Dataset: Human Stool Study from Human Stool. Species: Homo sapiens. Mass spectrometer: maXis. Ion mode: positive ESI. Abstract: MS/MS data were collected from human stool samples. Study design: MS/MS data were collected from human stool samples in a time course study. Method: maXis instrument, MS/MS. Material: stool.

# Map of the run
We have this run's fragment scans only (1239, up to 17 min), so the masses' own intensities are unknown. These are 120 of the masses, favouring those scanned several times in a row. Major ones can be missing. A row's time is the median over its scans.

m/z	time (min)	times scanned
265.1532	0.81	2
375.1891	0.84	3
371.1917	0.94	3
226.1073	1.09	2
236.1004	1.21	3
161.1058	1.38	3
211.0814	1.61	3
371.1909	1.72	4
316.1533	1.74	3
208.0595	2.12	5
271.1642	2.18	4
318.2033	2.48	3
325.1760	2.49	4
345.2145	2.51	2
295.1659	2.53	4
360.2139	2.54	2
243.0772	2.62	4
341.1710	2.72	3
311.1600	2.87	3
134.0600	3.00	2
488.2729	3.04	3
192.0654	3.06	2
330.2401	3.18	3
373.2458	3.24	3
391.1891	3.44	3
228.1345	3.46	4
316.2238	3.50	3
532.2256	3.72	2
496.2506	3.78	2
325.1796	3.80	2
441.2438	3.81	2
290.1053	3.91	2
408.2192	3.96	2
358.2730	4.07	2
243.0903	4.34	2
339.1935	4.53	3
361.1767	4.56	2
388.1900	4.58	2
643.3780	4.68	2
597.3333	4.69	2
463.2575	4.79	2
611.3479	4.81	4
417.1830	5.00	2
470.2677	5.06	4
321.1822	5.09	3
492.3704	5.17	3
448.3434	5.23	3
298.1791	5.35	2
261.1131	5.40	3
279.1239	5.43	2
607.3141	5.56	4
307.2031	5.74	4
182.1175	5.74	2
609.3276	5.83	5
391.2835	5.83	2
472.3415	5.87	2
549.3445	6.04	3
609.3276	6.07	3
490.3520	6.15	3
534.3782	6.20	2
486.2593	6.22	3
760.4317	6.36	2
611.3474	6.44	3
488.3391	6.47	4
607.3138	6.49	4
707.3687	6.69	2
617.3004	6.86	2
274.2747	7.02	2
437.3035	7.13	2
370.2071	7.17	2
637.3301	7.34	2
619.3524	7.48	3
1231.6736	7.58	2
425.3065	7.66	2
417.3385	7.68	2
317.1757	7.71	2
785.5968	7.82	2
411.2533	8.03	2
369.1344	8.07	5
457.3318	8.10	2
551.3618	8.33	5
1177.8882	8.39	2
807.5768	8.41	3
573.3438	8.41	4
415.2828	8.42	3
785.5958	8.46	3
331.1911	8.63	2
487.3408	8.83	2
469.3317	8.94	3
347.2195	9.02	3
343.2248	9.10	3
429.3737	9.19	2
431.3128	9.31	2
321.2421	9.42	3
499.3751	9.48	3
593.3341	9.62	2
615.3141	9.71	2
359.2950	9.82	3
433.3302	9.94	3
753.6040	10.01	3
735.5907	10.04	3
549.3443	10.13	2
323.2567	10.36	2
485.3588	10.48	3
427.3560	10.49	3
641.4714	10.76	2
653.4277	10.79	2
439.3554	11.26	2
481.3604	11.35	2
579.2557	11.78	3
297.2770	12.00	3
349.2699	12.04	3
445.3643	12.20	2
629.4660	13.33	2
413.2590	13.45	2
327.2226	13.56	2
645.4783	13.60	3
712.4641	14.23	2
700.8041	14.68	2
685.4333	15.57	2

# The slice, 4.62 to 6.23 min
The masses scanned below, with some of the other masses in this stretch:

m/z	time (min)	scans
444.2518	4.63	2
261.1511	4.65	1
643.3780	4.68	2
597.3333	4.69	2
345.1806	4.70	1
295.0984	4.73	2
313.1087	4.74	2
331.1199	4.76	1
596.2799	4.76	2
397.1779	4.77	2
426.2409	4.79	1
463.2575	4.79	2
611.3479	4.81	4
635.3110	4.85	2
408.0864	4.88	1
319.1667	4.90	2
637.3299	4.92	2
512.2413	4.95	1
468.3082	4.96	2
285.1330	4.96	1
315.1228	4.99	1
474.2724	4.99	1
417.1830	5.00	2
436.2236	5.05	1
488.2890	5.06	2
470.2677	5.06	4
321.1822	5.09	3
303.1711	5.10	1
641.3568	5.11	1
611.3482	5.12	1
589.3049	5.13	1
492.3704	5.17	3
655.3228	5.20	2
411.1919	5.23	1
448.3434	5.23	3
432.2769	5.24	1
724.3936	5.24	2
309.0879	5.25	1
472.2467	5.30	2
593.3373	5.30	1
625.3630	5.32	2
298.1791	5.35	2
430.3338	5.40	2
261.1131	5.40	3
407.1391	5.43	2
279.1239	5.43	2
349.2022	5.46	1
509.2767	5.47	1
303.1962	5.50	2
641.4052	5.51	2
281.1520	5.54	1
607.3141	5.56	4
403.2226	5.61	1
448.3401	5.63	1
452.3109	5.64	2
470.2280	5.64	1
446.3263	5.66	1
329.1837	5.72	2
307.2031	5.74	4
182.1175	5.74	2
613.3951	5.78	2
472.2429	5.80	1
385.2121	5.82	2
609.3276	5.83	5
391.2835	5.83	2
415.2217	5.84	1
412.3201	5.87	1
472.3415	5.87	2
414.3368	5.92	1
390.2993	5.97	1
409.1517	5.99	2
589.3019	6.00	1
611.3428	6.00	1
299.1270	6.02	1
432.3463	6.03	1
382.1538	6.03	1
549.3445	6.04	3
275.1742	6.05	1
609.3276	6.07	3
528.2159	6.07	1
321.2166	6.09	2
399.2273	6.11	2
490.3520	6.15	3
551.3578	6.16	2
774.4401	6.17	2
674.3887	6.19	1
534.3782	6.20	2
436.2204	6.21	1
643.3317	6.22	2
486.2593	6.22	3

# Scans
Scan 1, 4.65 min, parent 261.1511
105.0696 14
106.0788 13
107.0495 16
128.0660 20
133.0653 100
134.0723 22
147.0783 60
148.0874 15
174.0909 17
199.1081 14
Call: Best ion formula, uncertain: C16H21O3+. Estimated probability 0.55.
Peak formulas, by exact mass: 133.0653 C9H9O+ (loss of C7H12O2); 107.0495 C7H7O+ (loss of C9H14O2); 105.0696 C8H9+ (loss of C8H12O3)

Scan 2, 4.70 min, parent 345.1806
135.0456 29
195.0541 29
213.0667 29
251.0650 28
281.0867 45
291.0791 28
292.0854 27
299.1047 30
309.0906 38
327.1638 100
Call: Best ion formula, uncertain: C19H25N2O4+. This scan alone may not settle the call. Much of the strong signal is not assigned to this ion.

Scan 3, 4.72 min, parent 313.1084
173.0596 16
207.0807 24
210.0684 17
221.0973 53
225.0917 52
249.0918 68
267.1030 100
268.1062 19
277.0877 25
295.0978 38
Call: Ion C18H17O5+, likely [M+H]+ of C18H16O5; structure open. Estimated probability 0.90.
Peak formulas, by exact mass: 295.0978 C18H15O4+ (loss of H2O); 277.0877 C18H13O3+ (loss of 2 H2O); 267.1030 C17H15O3+ (loss of CH2O2); 249.0918 C17H13O2+ (loss of CH2O2 + H2O); 225.0917 C15H13O2+ (loss of C3H4O3); 221.0973 C16H13O+ (loss of C2H4O4); 207.0807 C15H11O+ (loss of C3H6O4); 173.0596 C11H9O2+ (loss of C7H8O3)

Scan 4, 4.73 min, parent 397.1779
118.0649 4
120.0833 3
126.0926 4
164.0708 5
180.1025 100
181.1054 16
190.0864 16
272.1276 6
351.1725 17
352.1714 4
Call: Tentatively Benazeprilat, O=C(O)CN1C(=O)C(NC(CCc2ccccc2)C(=O)O)CCc2ccccc21 or a related isomer (C22H24N2O5, [M+H]+). Estimated probability 0.53.
Peak formulas, by exact mass: 351.1725 C21H23N2O3+ (loss of CH2O2); 272.1276 C16H18NO3+ (loss of C6H7NO2); 190.0864 C11H12NO2+; 180.1025 C10H14NO2+; 164.0708 C9H10NO2+; 118.0649 C8H8N+

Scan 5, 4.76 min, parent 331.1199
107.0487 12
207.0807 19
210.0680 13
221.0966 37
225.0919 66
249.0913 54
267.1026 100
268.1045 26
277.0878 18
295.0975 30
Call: Ion C18H19O6+, likely [M+H]+ of C18H18O6; structure open. Estimated probability 0.99.
Peak formulas, by exact mass: 295.0975 C18H15O4+ (loss of 2 H2O); 277.0878 C18H13O3+ (loss of 3 H2O); 267.1026 C17H15O3+ (loss of CH2O2 + H2O); 249.0913 C17H13O2+; 225.0919 C15H13O2+ (loss of C3H6O4); 221.0966 C16H13O+ (loss of C2H6O5); 207.0807 C15H11O+ (loss of C3H8O5); 107.0487 C7H7O+

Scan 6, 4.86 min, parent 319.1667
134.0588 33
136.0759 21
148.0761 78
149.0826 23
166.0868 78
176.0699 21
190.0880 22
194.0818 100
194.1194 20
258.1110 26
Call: Ion C17H23N2O4+, likely [M+H]+ of C17H22N2O4; structure open. This scan alone may not settle the call. Estimated probability 0.77.
Peak formulas, by exact mass: 258.1110 C15H16NO3+ (loss of C2H7NO); 194.1194 C11H16NO2+ (loss of C6H7NO2); 194.0818 C10H12NO3+ (loss of C7H11NO); 190.0880 C11H12NO2+ (loss of C6H11NO2); 176.0699 C10H10NO2+ (loss of C7H13NO2); 166.0868 C9H12NO2+ (loss of C8H11NO2); 148.0761 C9H10NO+ (loss of C8H13NO3); 136.0759 C8H10NO+ (loss of C9H13NO3); 134.0588 C8H8NO+ (loss of C9H15NO3)

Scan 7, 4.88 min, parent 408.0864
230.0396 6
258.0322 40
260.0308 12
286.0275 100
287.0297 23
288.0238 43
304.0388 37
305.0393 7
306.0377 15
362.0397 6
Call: Best ion formula, uncertain: C19H19ClNO7+. This scan alone may not settle the call. Estimated probability 0.73.
Candidates for C19H18ClNO7 [M+H]+, with the chance of each: CCOC(=O)c1c(COCC(=O)O)nc(C)c(C(=O)O)c1-c1ccccc1Cl (31%); other (69%)
Peak formulas, by exact mass: 362.0397 C17H13ClNO6+ (loss of C2H6O); 306.0377 C11H13ClNO7+ (loss of C8H6); 304.0388 C15H11ClNO4+ (loss of C4H8O3); 286.0275 C15H9ClNO3+ (loss of C4H10O4); 260.0308 C10H11ClNO5+ (loss of C9H8O2); 258.0322 C14H9ClNO2+ (loss of C5H10O5)

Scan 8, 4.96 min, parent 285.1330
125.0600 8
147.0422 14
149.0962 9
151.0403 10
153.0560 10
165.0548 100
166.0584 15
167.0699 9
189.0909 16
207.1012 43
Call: Tentatively Cc1c(CCCC(C)O)oc(CCC(=O)O)c1C(=O)O (C14H20O6, [M+H]+). Estimated probability 0.55.
Candidates for C14H20O6 [M+H]+, with the chance of each: Cc1c(CCCC(C)O)oc(CCC(=O)O)c1C(=O)O (55%); other (45%)
Peak formulas, by exact mass: 207.1012 C12H15O3+ (loss of C2H6O3); 189.0909 C12H13O2+; 167.0699 C9H11O3+ (loss of C5H10O3); 165.0548 C9H9O3+ (loss of C5H12O3); 153.0560 C8H9O3+ (loss of C6H12O3); 151.0403 C8H7O3+ (loss of C6H14O3); 149.0962 C10H13O+ (loss of C4H8O5); 147.0422 C9H7O2+; 125.0600 C7H9O2+ (loss of C7H12O4)

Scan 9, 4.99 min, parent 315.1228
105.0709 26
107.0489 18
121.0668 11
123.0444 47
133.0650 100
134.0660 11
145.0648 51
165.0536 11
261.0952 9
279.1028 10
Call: Ion C18H19O5+, likely [M+H]+ of C18H18O5; structure open. Estimated probability 0.91.
Candidates for C18H18O5 [M+H]+, with the chance of each: 5-Hydroxyenterolactone, O=C1OCC(Cc2cccc(O)c2)C1Cc1cc(O)cc(O)c1 (21%); 4'-Hydroxyenterolactone, O=C1OCC(Cc2ccc(O)c(O)c2)C1Cc1cccc(O)c1 (10%); 4-Hydroxyenterolactone, O=C1OCC(Cc2cccc(O)c2)C1Cc1ccc(O)c(O)c1 (8%); 2-Hydroxyenterolactone, O=C1OCC(Cc2cccc(O)c2)C1Cc1cccc(O)c1O (4%); 6-Hydroxyenterolactone, O=C1OCC(Cc2cccc(O)c2)C1Cc1cc(O)ccc1O (4%); other (53%)
Peak formulas, by exact mass: 279.1028 C18H15O3+ (loss of 2 H2O); 165.0536 C9H9O3+ (loss of C9H10O2); 145.0648 C10H9O+ (loss of C8H10O4); 133.0650 C9H9O+ (loss of C9H10O4); 123.0444 C7H7O2+ (loss of C11H12O3); 107.0489 C7H7O+; 105.0709 C8H9+

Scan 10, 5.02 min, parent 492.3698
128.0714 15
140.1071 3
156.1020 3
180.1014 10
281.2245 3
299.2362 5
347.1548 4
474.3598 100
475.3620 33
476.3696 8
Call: Ion C29H50NO5+, likely [M+H]+ of C29H49NO5; structure open. Estimated probability 0.88. Class: Steroids and steroid derivatives.
Peak formulas, by exact mass: 474.3598 C29H48NO4+ (loss of H2O); 299.2362 C21H31O+ (loss of C8H19NO4); 180.1014 C10H14NO2+; 128.0714 C6H10NO2+

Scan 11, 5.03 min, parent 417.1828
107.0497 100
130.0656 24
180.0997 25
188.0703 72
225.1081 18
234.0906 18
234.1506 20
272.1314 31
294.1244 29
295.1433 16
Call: Ion C25H25N2O4+, likely [M+H]+ of C25H24N2O4; structure open. This scan alone may not settle the call. Estimated probability 0.92.
Peak formulas, by exact mass: 295.1433 C18H19N2O2+ (loss of C7H6O2); 234.0906 C16H12NO+ (loss of C9H13NO3); 188.0703 C11H10NO2+; 180.0997 C10H14NO2+; 130.0656 C9H8N+; 107.0497 C7H7O+

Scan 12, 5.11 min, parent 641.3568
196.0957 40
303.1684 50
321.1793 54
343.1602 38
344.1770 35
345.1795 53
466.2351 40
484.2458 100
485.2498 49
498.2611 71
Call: Best ion formula, uncertain: C34H49N4O8+. Another ion of the same compound would help confirm this. Estimated probability 0.87.
Peak formulas, by exact mass: 344.1770 C22H22N3O+; 343.1602 C14H23N4O6+; 196.0957 C10H14NO3+

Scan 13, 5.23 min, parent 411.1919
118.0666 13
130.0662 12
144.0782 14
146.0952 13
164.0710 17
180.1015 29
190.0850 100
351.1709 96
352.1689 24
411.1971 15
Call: Ion C23H27N2O5+, likely [M+H]+ of C23H26N2O5; structure open. Estimated probability 0.92. Class: Carboxylic acids and derivatives.
Candidates for C23H26N2O5 [M+H]+, with the chance of each: COC(=O)C(CCc1ccccc1)NC1CCc2ccccc2N(CC(=O)O)C1=O (in silico) (20%); Quinaprilat, CC(NC(CCc1ccccc1)C(=O)O)C(=O)N1Cc2ccccc2CC1C(=O)O (6%); other (74%)
Peak formulas, by exact mass: 351.1709 C21H23N2O3+ (loss of C2H4O2); 190.0850 C11H12NO2+; 180.1015 C10H14NO2+; 164.0710 C9H10NO2+; 146.0952 C10H12N+; 130.0662 C9H8N+; 118.0666 C8H8N+

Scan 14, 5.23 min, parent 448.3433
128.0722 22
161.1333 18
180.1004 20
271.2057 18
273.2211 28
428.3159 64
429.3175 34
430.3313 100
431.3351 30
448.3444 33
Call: Best ion formula, uncertain: C27H46NO4+. Estimated probability 0.80.
Peak formulas, by exact mass: 448.3444 C27H46NO4+ (precursor); 430.3313 C27H44NO3+ (loss of H2O); 273.2211 C19H29O+ (loss of C8H17NO3); 271.2057 C19H27O+ (loss of C8H19NO3); 180.1004 C10H14NO2+; 161.1333 C12H17+; 128.0722 C6H10NO2+

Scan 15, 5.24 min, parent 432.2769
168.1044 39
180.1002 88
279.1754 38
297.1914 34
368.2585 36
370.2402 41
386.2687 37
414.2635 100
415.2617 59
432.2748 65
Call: Best ion formula, uncertain: C25H38NO5+. This scan alone may not settle the call. Estimated probability 0.72.
Peak formulas, by exact mass: 432.2748 C25H38NO5+ (precursor); 414.2635 C25H36NO4+ (loss of H2O); 386.2687 C24H36NO3+ (loss of CH2O2); 370.2402 C23H32NO3+ (loss of C2H6O2); 368.2585 C24H34NO2+ (loss of CH2O2 + H2O); 180.1002 C10H14NO2+

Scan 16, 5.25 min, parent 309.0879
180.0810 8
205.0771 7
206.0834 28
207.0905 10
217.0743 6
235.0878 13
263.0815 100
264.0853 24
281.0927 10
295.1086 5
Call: Likely Flazin, O=C(O)c1cc2c([nH]c3ccccc32)c(-c2ccc(CO)o2)n1 (C17H12N2O4, [M+H]+). Estimated probability 0.80. Class: Harmala alkaloids.
Candidates for C17H12N2O4 [M+H]+, with the chance of each: Flazin, O=C(O)c1cc2c([nH]c3ccccc32)c(-c2ccc(CO)o2)n1 (80%); other (20%)
Peak formulas, by exact mass: 281.0927 C16H13N2O3+ (loss of CO); 263.0815 C16H11N2O2+ (loss of CH2O2); 235.0878 C15H11N2O+ (loss of C2H2O3); 217.0743 C15H9N2+ (loss of C2H4O4); 207.0905 C14H11N2+ (loss of C3H2O4); 205.0771 C14H9N2+ (loss of C3H4O4); 180.0810 C13H10N+ (loss of C4H3NO4)

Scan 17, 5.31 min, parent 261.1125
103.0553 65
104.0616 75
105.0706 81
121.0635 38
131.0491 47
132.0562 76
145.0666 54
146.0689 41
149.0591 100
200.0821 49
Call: Composition C15H17O4+; not identified further. Estimated probability 1.00.
Peak formulas, by exact mass: 149.0591 C9H9O2+ (loss of C6H8O2); 131.0491 C9H7O+ (loss of C6H10O3); 121.0635 C8H9O+ (loss of C7H8O3); 105.0706 C8H9+ (loss of C7H8O4); 103.0553 C8H7+ (loss of C7H10O4)

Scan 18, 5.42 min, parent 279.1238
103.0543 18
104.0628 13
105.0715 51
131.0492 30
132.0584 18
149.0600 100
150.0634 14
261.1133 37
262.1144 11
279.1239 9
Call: Ion C15H19O5+, likely [M+H]+ of C15H18O5; structure open. Estimated probability 0.83.
Candidates for C15H18O5 [M+H]+, with the chance of each: CC(CC(=O)CC(C)c1ccc(C(=O)O)cc1)C(=O)O (in silico) (15%); other (85%)
Peak formulas, by exact mass: 279.1239 C15H19O5+ (precursor); 261.1133 C15H17O4+ (loss of H2O); 149.0600 C9H9O2+ (loss of C6H10O3); 131.0492 C9H7O+ (loss of C6H12O4); 105.0715 C8H9+ (loss of C7H10O5); 103.0543 C8H7+ (loss of C7H12O5)

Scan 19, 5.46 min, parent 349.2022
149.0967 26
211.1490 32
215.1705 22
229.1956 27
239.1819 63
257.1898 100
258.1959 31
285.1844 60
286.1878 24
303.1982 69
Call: Ion C20H29O5+, likely [M+H]+ of C20H28O5; structure open. Estimated probability 0.88.
Candidates for C20H28O5 [M+H]+, with the chance of each: Gibberellin A53, C=C1CC23CC1(O)CCC2C1(C)CCCC(C)(C(=O)O)C1C3C(=O)O (14%); C=C1CC23CC1CCC2C1(CO)CCCC(C)(C(=O)O)C1C3C(=O)O (13%); Gibberellin A14, C=C1CC23CC1CCC2C1(C)CCC(O)C(C)(C(=O)O)C1C3C(=O)O (8%); C=C1CC23CC1CCC2C1(C)CCCC(C)(C(=O)O)C1(O)C3C(=O)O (4%); other (61%)
Peak formulas, by exact mass: 303.1982 C19H27O3+ (loss of CH2O2); 285.1844 C19H25O2+ (loss of CH2O2 + H2O); 257.1898 C18H25O+ (loss of C2H4O4); 239.1819 C18H23+ (loss of C2H6O5); 229.1956 C17H25+ (loss of C3H4O5); 211.1490 C16H19+ (loss of C4H10O5); 149.0967 C10H13O+

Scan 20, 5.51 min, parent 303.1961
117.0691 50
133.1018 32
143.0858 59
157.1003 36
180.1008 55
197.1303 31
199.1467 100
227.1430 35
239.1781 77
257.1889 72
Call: Composition C19H27O3+; not identified further. Estimated probability 1.00.
Peak formulas, by exact mass: 257.1889 C18H25O+ (loss of CH2O2); 239.1781 C18H23+ (loss of CH2O2 + H2O); 227.1430 C16H19O+ (loss of C3H8O2); 199.1467 C15H19+ (loss of C4H8O3); 197.1303 C15H17+ (loss of C4H10O3); 157.1003 C12H13+ (loss of C7H14O3); 143.0858 C11H11+ (loss of C8H16O3); 133.1018 C10H13+ (loss of C9H14O3); 117.0691 C9H9+ (loss of C10H18O3)

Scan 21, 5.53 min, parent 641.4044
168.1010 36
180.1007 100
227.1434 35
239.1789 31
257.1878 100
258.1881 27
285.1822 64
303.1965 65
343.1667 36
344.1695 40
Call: Best ion formula, uncertain: C38H57O8+. This scan alone may not settle the call. Estimated probability 0.84.
Peak formulas, by exact mass: 343.1667 C24H23O2+; 303.1965 C19H27O3+; 285.1822 C19H25O2+; 257.1878 C18H25O+; 239.1789 C18H23+; 227.1434 C16H19O+

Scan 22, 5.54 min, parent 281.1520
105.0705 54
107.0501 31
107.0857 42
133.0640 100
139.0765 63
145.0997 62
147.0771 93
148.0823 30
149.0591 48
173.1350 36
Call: Best ion formula, uncertain: C19H21O2+. This scan alone may not settle the call.

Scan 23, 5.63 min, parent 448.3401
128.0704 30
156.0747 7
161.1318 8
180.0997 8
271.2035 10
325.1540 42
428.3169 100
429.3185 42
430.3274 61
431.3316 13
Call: Best ion formula, uncertain: C27H46NO4+. This scan alone may not settle the call.

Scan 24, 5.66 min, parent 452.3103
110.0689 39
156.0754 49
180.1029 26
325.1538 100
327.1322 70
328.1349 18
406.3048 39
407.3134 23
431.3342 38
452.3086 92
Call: Best ion formula, uncertain: C24H42N3O5+. This scan alone may not settle the call.

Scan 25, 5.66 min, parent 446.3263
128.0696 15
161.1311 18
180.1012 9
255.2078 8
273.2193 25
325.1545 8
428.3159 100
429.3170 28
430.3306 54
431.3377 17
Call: Composition C27H44NO4+; not identified further. Estimated probability 0.99.
Peak formulas, by exact mass: 428.3159 C27H42NO3+ (loss of H2O); 273.2193 C19H29O+ (loss of C8H15NO3); 255.2078 C19H27+ (loss of C8H17NO4); 180.1012 C10H14NO2+; 161.1311 C12H17+; 128.0696 C6H10NO2+

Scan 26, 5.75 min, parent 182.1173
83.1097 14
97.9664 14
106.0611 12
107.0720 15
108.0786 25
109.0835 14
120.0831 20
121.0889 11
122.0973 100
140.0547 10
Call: Composition C10H16NO2+; not identified further. Estimated probability 0.91.
Peak formulas, by exact mass: 122.0973 C8H12N+ (loss of C2H4O2)

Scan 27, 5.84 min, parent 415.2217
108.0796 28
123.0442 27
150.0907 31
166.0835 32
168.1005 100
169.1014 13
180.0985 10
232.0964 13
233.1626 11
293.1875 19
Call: Composition C23H31N2O5+; not identified further. Estimated probability 0.93.
Peak formulas, by exact mass: 233.1626 C14H21N2O+ (loss of C9H10O4); 232.0964 C13H14NO3+ (loss of C10H17NO2); 168.1005 C9H14NO2+; 150.0907 C9H12NO+; 123.0442 C7H7O2+; 108.0796 C7H10N+

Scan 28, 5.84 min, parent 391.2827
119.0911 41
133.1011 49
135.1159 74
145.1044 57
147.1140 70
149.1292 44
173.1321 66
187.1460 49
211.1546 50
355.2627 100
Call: Best ion formula, uncertain: C24H39O4+. Much of the strong signal is not assigned to this ion.

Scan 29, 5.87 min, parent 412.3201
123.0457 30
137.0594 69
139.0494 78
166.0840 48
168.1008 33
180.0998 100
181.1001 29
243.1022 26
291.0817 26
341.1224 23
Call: Best ion formula, uncertain: C27H42NO2+. This scan alone may not settle the call. Much of the strong signal is not assigned to this ion.

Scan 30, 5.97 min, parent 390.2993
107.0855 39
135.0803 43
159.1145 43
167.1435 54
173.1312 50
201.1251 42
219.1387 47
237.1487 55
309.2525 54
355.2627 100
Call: Best ion formula, uncertain: C24H40NO3+. Estimated probability 0.80.
Peak formulas, by exact mass: 355.2627 C24H35O2+ (loss of H2O + NH3); 237.1487 C14H21O3+ (loss of C10H19N); 219.1387 C14H19O2+ (loss of C10H21NO); 201.1251 C14H17O+ (loss of C10H23NO2); 173.1312 C13H17+; 167.1435 C11H19O+; 135.0803 C9H11O+; 107.0855 C8H11+

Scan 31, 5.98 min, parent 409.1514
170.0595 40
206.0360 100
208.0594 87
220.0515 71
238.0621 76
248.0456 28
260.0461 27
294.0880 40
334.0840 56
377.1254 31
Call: Best structure, with high confidence: amlodipine, CCOC(=O)C1=C(COCCN)NC(C)=C(C(=O)OC)C1c1ccccc1Cl (C20H25ClN2O5, [M+H]+). Estimated probability 0.97.
Candidates for C20H25ClN2O5 [M+H]+, with the chance of each: amlodipine, CCOC(=O)C1=C(COCCN)NC(C)=C(C(=O)OC)C1c1ccccc1Cl (97%); other (3%)
Peak formulas, by exact mass: 377.1254 C19H22ClN2O4+ (loss of CH4O); 334.0840 C17H17ClNO4+ from *C1=C(C(=O)OCC)C(c2ccccc2Cl)C(C(=O)OC)=C(C)N1; 294.0880 C15H17ClNO3+ (loss of C5H9NO2); 260.0461 C14H11ClNO2+ (loss of C6H15NO3); 248.0456 C13H11ClNO2+ (loss of C7H15NO3); 238.0621 C12H13ClNO2+ (loss of C8H13NO3); 220.0515 C12H11ClNO+ (loss of C8H15NO4); 208.0594 C10H10NO4+; 206.0360 C11H9ClNO+

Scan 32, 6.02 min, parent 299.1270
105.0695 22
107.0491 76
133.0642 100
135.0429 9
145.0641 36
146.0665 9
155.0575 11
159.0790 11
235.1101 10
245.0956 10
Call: Likely Enterolactone, O=C1OCC(Cc2cccc(O)c2)C1Cc1cccc(O)c1 (C18H18O4, [M+H]+). Estimated probability 0.85. Class: Furanoid lignans.
Candidates for C18H18O4 [M+H]+, with the chance of each: Enterolactone, O=C1OCC(Cc2cccc(O)c2)C1Cc1cccc(O)c1 (85%); other (15%)
Peak formulas, by exact mass: 245.0956 C18H13O+ (loss of 3 H2O); 235.1101 C17H15O+ (loss of CH2O2 + H2O); 159.0790 C11H11O+ (loss of C7H8O3); 145.0641 C10H9O+ (loss of C8H10O3); 135.0429 C8H7O2+ (loss of C10H12O2); 133.0642 C9H9O+ (loss of C9H10O3); 107.0491 C7H7O+ from *Cc1cccc(O)c1; 105.0695 C8H9+ (loss of C10H10O4)

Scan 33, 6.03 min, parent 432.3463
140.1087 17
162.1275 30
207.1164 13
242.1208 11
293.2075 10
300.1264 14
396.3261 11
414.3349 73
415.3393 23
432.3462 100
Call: Best ion formula, uncertain: C27H46NO3+. Estimated probability 0.87.
Peak formulas, by exact mass: 432.3462 C27H46NO3+ (precursor); 414.3349 C27H44NO2+ (loss of H2O); 396.3261 C27H42NO+ (loss of 2 H2O); 293.2075 C18H29O3+ (loss of C9H17N); 207.1164 C16H15+; 162.1275 C11H16N+; 140.1087 C8H14NO+

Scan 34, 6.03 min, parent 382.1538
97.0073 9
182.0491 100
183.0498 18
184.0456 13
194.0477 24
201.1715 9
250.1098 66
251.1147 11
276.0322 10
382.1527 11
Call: Likely CSc1nc(NCC=C(C)C)c2ncn(C3OC(CO)C(O)C3O)c2n1 (C16H23N5O4S, [M+H]+). Estimated probability 0.70.
Candidates for C16H23N5O4S [M+H]+, with the chance of each: CSc1nc(NCC=C(C)C)c2ncn(C3OC(CO)C(O)C3O)c2n1 (70%); other (30%)
Peak formulas, by exact mass: 382.1527 C16H24N5O4S+ (precursor); 184.0456 C5H6N5O3+ (loss of C11H18OS)

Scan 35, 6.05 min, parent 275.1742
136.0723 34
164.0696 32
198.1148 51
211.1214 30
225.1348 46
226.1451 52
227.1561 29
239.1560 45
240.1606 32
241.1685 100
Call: Probably not a sample metabolite as such: calcium adduct ion, CaC13H28N2Na+. Estimated probability 0.65.

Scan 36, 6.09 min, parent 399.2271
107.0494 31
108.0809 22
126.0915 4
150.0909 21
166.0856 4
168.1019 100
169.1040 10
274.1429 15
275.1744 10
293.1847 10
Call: Ion C23H31N2O4+, likely [M+H]+ of C23H30N2O4; structure open. Estimated probability 0.85.
Peak formulas, by exact mass: 293.1847 C16H25N2O3+ (loss of C7H6O); 275.1744 C16H23N2O2+ (loss of C7H8O2); 274.1429 C16H20NO3+ (loss of C7H11NO); 168.1019 C9H14NO2+; 166.0856 C9H12NO2+; 150.0909 C9H12NO+; 126.0915 C7H12NO+; 108.0809 C7H10N+; 107.0494 C7H7O+

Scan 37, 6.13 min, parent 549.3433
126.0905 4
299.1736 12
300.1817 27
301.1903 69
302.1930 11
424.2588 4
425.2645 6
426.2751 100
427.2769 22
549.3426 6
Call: Ion C32H45N4O4+, likely [M+H]+ of C32H44N4O4; structure open. Estimated probability 0.94.
Peak formulas, by exact mass: 549.3426 C32H45N4O4+ (precursor); 425.2645 C27H37O4+ (loss of C5H8N4)

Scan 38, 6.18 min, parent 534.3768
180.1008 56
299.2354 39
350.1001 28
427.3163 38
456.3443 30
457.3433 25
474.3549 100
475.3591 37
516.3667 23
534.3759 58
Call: Best ion formula, uncertain: C31H52NO6+. This scan alone may not settle the call. Estimated probability 0.71.
Peak formulas, by exact mass: 534.3759 C31H52NO6+ (precursor); 516.3667 C31H50NO5+ (loss of H2O); 474.3549 C29H48NO4+ (loss of C2H4O2); 456.3443 C29H46NO3+ (loss of C2H6O3); 427.3163 C28H43O3+ (loss of C3H9NO3); 299.2354 C21H31O+; 180.1008 C10H14NO2+

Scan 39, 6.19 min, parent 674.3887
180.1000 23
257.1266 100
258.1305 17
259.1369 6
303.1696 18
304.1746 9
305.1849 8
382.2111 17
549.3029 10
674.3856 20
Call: Best ion formula, uncertain: C38H52N5O6+. Estimated probability 0.73.
Peak formulas, by exact mass: 674.3856 C38H52N5O6+ (precursor); 259.1369 C10H19N4O4+

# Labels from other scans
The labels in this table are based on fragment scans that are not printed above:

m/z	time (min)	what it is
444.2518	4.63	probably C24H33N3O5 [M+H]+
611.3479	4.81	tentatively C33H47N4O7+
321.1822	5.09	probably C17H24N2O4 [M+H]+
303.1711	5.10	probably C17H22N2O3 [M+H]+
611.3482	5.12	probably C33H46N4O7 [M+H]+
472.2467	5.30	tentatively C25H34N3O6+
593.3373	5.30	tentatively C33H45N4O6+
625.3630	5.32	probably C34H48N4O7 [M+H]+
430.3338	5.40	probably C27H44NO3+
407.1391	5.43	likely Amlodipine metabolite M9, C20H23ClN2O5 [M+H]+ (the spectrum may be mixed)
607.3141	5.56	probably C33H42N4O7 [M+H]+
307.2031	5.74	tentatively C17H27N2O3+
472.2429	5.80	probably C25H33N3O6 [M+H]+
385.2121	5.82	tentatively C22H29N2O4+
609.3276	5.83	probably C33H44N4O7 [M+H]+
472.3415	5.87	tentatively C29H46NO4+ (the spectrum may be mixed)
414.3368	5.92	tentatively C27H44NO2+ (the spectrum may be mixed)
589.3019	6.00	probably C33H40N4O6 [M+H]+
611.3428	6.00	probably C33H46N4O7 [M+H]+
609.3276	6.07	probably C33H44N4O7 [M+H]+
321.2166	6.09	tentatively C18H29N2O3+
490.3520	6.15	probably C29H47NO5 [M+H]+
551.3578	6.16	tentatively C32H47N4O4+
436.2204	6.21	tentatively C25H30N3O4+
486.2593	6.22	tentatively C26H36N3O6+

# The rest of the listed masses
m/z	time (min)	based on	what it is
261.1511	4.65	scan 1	tentatively C16H21O3+
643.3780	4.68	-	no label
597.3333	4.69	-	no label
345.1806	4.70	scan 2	tentatively C19H25N2O4+ (the spectrum may be mixed)
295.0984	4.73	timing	probably [M+H-2H2O]+ of the molecule that gives 331.1199 (C18H18O6)
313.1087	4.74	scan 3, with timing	probably [M+H-H2O]+ of the molecule that gives 331.1199 (C18H18O6)
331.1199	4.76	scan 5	probably C18H18O6 [M+H]+
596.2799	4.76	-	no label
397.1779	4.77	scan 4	tentatively Benazeprilat or an isomer, C22H24N2O5 [M+H]+
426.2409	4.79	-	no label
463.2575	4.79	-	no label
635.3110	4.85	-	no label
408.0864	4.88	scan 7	tentatively C19H19ClNO7+
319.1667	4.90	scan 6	probably C17H22N2O4 [M+H]+
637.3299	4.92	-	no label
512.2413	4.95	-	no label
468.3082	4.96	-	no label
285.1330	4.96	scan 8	tentatively Cc1c(CCCC(C)O)oc(CCC(=O)O)c1C(=O)O, C14H20O6 [M+H]+
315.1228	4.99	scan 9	probably C18H18O5 [M+H]+
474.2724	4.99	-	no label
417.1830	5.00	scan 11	probably C25H24N2O4 [M+H]+
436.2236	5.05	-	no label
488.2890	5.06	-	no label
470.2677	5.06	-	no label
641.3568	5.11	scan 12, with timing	probably [2M+H]+ of the molecule that gives 321.1822 (C17H24N2O4)
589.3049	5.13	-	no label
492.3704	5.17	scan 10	probably C29H49NO5 [M+H]+
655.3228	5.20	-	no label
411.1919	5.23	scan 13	probably C23H26N2O5 [M+H]+
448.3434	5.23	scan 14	tentatively C27H46NO4+
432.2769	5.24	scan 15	tentatively C25H38NO5+
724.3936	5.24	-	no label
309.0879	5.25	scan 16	likely Flazin, C17H12N2O4 [M+H]+
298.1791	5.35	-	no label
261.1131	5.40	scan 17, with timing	probably [M+H-H2O]+ of the molecule that gives 279.1239 (C15H18O5)
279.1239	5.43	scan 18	probably C15H18O5 [M+H]+
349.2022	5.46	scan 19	probably C20H28O5 [M+H]+
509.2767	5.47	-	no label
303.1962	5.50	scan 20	C19H27O3+
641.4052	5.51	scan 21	tentatively C38H57O8+
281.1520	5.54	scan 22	tentatively C19H21O2+
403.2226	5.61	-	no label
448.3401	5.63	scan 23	tentatively C27H46NO4+
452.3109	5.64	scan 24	tentatively C24H42N3O5+
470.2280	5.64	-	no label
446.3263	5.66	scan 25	C27H44NO4+
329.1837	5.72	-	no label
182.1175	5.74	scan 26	C10H16NO2+
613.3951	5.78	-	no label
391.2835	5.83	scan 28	tentatively C24H39O4+ (the spectrum may be mixed)
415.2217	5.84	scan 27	C23H31N2O5+
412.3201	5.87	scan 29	tentatively C27H42NO2+ (the spectrum may be mixed)
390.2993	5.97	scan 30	tentatively C24H40NO3+
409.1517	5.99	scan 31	amlodipine, C20H25ClN2O5 [M+H]+
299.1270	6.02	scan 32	likely Enterolactone, C18H18O4 [M+H]+
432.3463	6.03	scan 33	tentatively C27H46NO3+
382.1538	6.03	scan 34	likely CSc1nc(NCC=C(C)C)c2ncn(C3OC(CO)C(O)C3O)c2n1, C16H23N5O4S [M+H]+
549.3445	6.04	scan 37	probably C32H44N4O4 [M+H]+
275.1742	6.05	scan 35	probably a calcium adduct ion
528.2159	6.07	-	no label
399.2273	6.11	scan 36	probably C23H30N2O4 [M+H]+
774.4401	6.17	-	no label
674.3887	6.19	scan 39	tentatively C38H52N5O6+
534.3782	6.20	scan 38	tentatively C31H52NO6+
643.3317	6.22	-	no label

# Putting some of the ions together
- At 4.76 min, 3 masses probably come from one molecule, C18H18O6: 331.1199 [M+H]+, 313.1087 [M+H-H2O]+ and 295.0984 [M+H-2H2O]+.
- At 5.09 min, 2 masses probably come from one molecule, C17H24N2O4: 321.1822 [M+H]+ and 641.3568 [2M+H]+.
- At 5.43 min, 2 masses probably come from one molecule, C15H18O5: 279.1239 [M+H]+ and 261.1131 [M+H-H2O]+.